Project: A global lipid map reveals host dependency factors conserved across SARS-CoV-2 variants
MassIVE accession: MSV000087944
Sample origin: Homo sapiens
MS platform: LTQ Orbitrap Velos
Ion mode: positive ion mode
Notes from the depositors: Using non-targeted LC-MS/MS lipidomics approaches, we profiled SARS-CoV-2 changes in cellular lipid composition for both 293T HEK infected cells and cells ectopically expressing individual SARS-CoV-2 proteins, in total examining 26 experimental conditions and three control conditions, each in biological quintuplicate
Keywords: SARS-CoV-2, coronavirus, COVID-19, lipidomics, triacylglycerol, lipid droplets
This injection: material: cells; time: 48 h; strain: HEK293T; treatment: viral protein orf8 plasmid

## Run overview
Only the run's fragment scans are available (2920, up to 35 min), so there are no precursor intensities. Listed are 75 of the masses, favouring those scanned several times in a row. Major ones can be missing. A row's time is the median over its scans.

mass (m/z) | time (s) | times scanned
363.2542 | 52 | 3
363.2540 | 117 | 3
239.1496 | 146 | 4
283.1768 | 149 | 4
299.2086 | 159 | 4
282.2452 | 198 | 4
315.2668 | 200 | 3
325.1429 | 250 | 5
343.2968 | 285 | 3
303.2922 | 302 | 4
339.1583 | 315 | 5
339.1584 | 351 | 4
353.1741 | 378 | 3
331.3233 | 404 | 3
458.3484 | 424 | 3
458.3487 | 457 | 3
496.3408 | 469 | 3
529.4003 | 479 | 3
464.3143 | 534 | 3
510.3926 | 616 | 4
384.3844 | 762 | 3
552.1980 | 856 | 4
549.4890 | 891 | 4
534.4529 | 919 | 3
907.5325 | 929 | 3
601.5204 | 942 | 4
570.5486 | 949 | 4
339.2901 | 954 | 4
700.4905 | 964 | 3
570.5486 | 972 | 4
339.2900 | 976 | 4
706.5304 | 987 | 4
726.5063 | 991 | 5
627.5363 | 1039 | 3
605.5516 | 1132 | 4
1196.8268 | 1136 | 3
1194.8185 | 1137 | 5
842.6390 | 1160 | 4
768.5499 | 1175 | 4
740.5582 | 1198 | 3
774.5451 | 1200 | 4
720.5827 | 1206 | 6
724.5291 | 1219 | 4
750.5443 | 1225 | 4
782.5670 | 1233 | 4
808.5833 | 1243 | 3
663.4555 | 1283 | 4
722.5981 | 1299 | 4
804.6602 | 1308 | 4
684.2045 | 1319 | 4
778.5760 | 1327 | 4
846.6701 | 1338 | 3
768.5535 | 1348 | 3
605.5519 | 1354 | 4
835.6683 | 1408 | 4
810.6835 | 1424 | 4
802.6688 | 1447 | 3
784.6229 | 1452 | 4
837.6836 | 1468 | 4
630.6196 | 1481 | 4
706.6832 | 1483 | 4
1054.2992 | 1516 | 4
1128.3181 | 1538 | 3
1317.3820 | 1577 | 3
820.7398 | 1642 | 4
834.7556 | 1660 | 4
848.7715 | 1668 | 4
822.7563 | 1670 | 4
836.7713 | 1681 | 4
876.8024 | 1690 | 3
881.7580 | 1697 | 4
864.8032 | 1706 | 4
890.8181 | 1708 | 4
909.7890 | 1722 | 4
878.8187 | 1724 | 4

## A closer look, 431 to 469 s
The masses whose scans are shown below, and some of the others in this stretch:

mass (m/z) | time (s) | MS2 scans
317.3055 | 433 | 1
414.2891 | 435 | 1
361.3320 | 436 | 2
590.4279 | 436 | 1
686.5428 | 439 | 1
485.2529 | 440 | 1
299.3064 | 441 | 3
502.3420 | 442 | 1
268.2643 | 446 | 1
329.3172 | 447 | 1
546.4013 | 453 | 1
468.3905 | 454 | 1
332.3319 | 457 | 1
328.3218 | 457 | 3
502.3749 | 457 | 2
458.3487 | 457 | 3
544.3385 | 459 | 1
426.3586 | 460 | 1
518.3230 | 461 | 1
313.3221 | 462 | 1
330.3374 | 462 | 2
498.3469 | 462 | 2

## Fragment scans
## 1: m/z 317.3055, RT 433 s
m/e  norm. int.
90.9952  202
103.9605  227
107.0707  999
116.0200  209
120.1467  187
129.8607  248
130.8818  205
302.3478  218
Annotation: Best ion formula, uncertain: C19H41O3+.

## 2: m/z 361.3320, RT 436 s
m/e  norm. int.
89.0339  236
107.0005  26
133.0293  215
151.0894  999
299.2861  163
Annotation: Composition C21H45O4+; not identified further. A better scan would help confirm this. Much of the strong signal is not assigned to this ion.

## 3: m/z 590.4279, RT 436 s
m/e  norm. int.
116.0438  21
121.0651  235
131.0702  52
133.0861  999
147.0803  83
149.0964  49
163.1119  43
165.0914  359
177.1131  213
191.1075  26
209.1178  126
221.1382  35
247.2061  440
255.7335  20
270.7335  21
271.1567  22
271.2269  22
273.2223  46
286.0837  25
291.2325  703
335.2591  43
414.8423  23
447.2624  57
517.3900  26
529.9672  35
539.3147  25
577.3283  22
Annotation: Tentatively CCCCCCCCCc1ccc(OCCOCCOCCOCCOCCOCCOCCOCCO)cc1 or a related isomer (C31H56O9, [M+NH4]+).
Candidates for C31H56O9 [M+NH4]+, with the chance of each:
CCCCCCCCCc1ccc(OCCOCCOCCOCCOCCOCCOCCOCCO)cc1: 0.29
CCC(C)CCC(CC)c1ccc(OCCOCCOCCOCCOCCOCCOCCOCCO)cc1: 0.04
CCCCCCC(C)(C)c1ccc(OCCOCCOCCOCCOCCOCCOCCOCCO)cc1: 0.04
CCCCC(CCCC)c1ccc(OCCOCCOCCOCCOCCOCCOCCOCCO)cc1: 0.03
something else: 0.60
Peak formulas, by exact mass:
121.0651: C8H9O+
131.0702: C6H11O3+
147.0803: C10H11O+
149.0964: C10H13O+
163.1119: C11H15O+
165.0914: C10H13O2+
209.1178: C12H17O3+
247.2061: C17H27O+
273.2223: C19H29O+
291.2325: C19H31O2+

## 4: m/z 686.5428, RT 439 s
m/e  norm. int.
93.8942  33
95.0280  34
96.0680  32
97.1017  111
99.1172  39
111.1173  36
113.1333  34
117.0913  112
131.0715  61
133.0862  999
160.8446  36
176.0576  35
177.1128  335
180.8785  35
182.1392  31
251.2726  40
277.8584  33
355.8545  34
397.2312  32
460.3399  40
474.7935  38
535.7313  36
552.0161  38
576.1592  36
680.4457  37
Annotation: Tentatively CCCCCCCCCCCCCCCOCCOCCOCCOCCOCCOCCOCCOCCOCCOCCO or a related isomer (C35H72O11, [M+NH4]+). Class: Organooxygen compounds.
Candidates for C35H72O11 [M+NH4]+, with the chance of each:
CCCCCCCCCCCCCCCOCCOCCOCCOCCOCCOCCOCCOCCOCCOCCO: 0.31
something else: 0.69
Peak formulas, by exact mass:
97.1017: C7H13+
117.0913: C6H13O2+
131.0715: C6H11O3+
133.0862: C6H13O3+
177.1128: C8H17O4+

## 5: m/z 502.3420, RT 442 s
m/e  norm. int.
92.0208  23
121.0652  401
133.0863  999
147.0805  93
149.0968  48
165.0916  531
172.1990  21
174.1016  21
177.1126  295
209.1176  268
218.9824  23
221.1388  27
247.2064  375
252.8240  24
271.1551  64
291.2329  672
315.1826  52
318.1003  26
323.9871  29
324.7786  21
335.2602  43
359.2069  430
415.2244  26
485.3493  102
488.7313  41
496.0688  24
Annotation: Small ions: 133.0863 C6H13O3+, 121.0652 C8H9O+. Possible markers: 133.0863 (polyethylene glycol unit).

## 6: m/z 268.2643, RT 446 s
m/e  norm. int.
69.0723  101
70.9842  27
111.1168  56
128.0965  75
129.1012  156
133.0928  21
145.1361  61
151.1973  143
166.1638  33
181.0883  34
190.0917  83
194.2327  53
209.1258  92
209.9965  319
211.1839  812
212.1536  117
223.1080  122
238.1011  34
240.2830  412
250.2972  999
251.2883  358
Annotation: Best ion formula, uncertain: C17H34NO+. A better scan would help confirm this. Much of the strong signal is not assigned to this ion.

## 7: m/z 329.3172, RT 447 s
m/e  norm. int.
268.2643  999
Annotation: Composition C19H41N2O2+; not identified further. A better scan would help confirm this.
Candidates for C19H40N2O2 [M+H]+, with the chance of each:
N,N-dimethyl-3-(tetradecanoylamino)propan-1-amine oxide, CCCCCCCCCCCCCC(=O)NCCC[N+](C)(C)[O-]: 0.25
something else: 0.75
Peak formulas, by exact mass:
268.2643: C17H34NO+ (loss of C2H7NO)

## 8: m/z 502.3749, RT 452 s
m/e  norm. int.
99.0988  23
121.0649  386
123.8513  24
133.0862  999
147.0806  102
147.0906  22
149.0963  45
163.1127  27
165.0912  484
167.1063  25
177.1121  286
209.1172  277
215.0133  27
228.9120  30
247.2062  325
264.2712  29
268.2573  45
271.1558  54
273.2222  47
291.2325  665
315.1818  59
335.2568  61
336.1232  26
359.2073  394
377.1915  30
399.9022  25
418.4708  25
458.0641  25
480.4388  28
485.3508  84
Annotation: Tentatively CCCCCCCCCc1ccc(OCCOCCOCCOCCOCCOCCO)cc1 or a related isomer (C27H48O7, [M+NH4]+).
Candidates for C27H48O7 [M+NH4]+, with the chance of each:
CCCCCCCCCc1ccc(OCCOCCOCCOCCOCCOCCO)cc1: 0.37
CCCCCCC(C)(C)c1ccc(OCCOCCOCCOCCOCCOCCO)cc1: 0.29
CCC(C)CCC(CC)c1ccc(OCCOCCOCCOCCOCCOCCO)cc1: 0.04
something else: 0.30
Peak formulas, by exact mass:
121.0649: C8H9O+
147.0806: C10H11O+
149.0963: C10H13O+
165.0912: C10H13O2+
209.1172: C12H17O3+
247.2062: C17H27O+
273.2222: C19H29O+
315.1818: C16H27O6+ (loss of C11H25NO)
359.2073: C18H31O7+ (loss of C9H21N)

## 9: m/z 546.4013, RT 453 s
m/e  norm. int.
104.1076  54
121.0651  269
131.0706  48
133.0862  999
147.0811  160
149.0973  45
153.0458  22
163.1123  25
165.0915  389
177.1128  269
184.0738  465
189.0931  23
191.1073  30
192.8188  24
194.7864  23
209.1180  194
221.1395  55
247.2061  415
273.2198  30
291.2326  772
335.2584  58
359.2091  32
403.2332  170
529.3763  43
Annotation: Small ions: 133.0862 C6H13O3+, 121.0651 C8H9O+, 104.1076 C5H14NO+. Possible markers: 133.0862 (polyethylene glycol unit).

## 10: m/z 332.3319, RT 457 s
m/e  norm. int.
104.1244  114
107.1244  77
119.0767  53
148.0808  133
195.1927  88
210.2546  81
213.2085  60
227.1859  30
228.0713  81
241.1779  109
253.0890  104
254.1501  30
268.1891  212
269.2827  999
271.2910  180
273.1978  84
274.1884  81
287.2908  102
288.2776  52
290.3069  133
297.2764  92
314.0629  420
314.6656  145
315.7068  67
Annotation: Composition C23H42N+; not identified further. A better scan would help confirm this. Much of the strong signal is not assigned to this ion.

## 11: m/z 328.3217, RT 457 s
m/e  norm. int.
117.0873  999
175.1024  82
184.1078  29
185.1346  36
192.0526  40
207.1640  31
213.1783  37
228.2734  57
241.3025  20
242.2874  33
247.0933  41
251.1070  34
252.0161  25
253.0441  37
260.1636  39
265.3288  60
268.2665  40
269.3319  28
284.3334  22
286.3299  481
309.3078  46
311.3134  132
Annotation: Best ion formula, uncertain: C20H42NO2+. Much of the strong signal is not assigned to this ion.

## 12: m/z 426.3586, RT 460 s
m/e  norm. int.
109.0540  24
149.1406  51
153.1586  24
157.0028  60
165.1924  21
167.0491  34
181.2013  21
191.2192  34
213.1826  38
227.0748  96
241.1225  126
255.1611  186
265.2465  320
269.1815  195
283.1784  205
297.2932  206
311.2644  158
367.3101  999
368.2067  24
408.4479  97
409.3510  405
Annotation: Best ion formula, uncertain: C25H48NO4+. Much of the strong signal is not assigned to this ion.

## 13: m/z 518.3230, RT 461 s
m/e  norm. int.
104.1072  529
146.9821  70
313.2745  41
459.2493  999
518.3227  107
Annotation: Likely the lipid LPC 16:0 (C24H50NO7P, [M+Na]+).
Peak formulas, by exact mass:
104.1072: C5H14NO+
146.9821: C2H5NaO4P+
313.2745: C19H37O3+
459.2493: C21H41NaO7P+ (loss of C3H9N)
518.3227: C24H50NNaO7P+ (precursor)

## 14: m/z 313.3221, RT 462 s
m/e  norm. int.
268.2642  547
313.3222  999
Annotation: Likely formula C19H40N2O ([M+H]+, ion C19H41N2O+). A better scan would help confirm this.
Candidates for C19H40N2O [M+H]+, with the chance of each:
N-[3-(dimethylamino)propyl]tetradecanamide, CCCCCCCCCCCCCC(=O)NCCCN(C)C: 0.35
N-[2-(dimethylamino)ethyl]pentadecanamide, CCCCCCCCCCCCCCC(=O)NCCN(C)C: 0.14
N-[2-(dimethylamino)ethyl]-N-methyltetradecanamide, CCCCCCCCCCCCCC(=O)N(C)CCN(C)C: 0.06
N-[3-(dimethylamino)propyl]-2-hexyloctanamide, CCCCCCC(CCCCCC)C(=O)NCCCN(C)C: 0.05
something else: 0.40
Peak formulas, by exact mass:
268.2642: C17H34NO+ (loss of C2H7N)
313.3222: C19H41N2O+ (precursor)

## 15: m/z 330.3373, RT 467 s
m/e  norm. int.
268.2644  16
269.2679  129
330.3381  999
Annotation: Composition C20H44NO2+; not identified further. A better scan would help confirm this.

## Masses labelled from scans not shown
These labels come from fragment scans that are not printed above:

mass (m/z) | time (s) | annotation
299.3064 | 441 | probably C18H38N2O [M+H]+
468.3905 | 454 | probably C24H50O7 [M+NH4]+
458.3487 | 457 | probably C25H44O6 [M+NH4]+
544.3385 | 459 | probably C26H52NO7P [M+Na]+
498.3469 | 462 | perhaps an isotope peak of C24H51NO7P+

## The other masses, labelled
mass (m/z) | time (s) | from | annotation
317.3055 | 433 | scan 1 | tentatively C19H41O3+
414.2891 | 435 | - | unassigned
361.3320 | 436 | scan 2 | probably C21H45O4+ (the spectrum may be mixed)
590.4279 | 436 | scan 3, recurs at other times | tentatively CCCCCCCCCc1ccc(OCCOCCOCCOCCOCCOCCOCCOCCO)cc1 or an isomer, C31H56O9 [M+NH4]+, usually a lab contaminant (perhaps background, or a peak's tail)
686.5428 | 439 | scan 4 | tentatively CCCCCCCCCCCCCCCOCCOCCOCCOCCOCCOCCOCCOCCOCCOCCO or an isomer, C35H72O11 [M+NH4]+, usually a lab contaminant
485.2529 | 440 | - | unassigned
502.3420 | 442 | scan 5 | unassigned
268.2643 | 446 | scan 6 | tentatively C17H34NO+ (the spectrum may be mixed)
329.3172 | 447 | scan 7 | probably C19H41N2O2+
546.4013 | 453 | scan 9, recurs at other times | unassigned (perhaps background, or a peak's tail)
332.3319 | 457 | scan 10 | probably C23H42N+ (the spectrum may be mixed)
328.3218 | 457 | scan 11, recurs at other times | tentatively C20H42NO2+ (the spectrum may be mixed) (perhaps background, or a peak's tail)
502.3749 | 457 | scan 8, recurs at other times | tentatively CCCCCCCCCc1ccc(OCCOCCOCCOCCOCCOCCO)cc1 or an isomer, C27H48O7 [M+NH4]+, usually a lab contaminant (perhaps background, or a peak's tail)
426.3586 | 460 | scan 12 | tentatively C25H48NO4+ (the spectrum may be mixed)
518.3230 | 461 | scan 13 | likely LPC 16:0, C24H50NO7P [M+Na]+
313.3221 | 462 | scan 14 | probably C19H40N2O [M+H]+
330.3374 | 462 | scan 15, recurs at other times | probably C20H44NO2+ (perhaps background, or a peak's tail)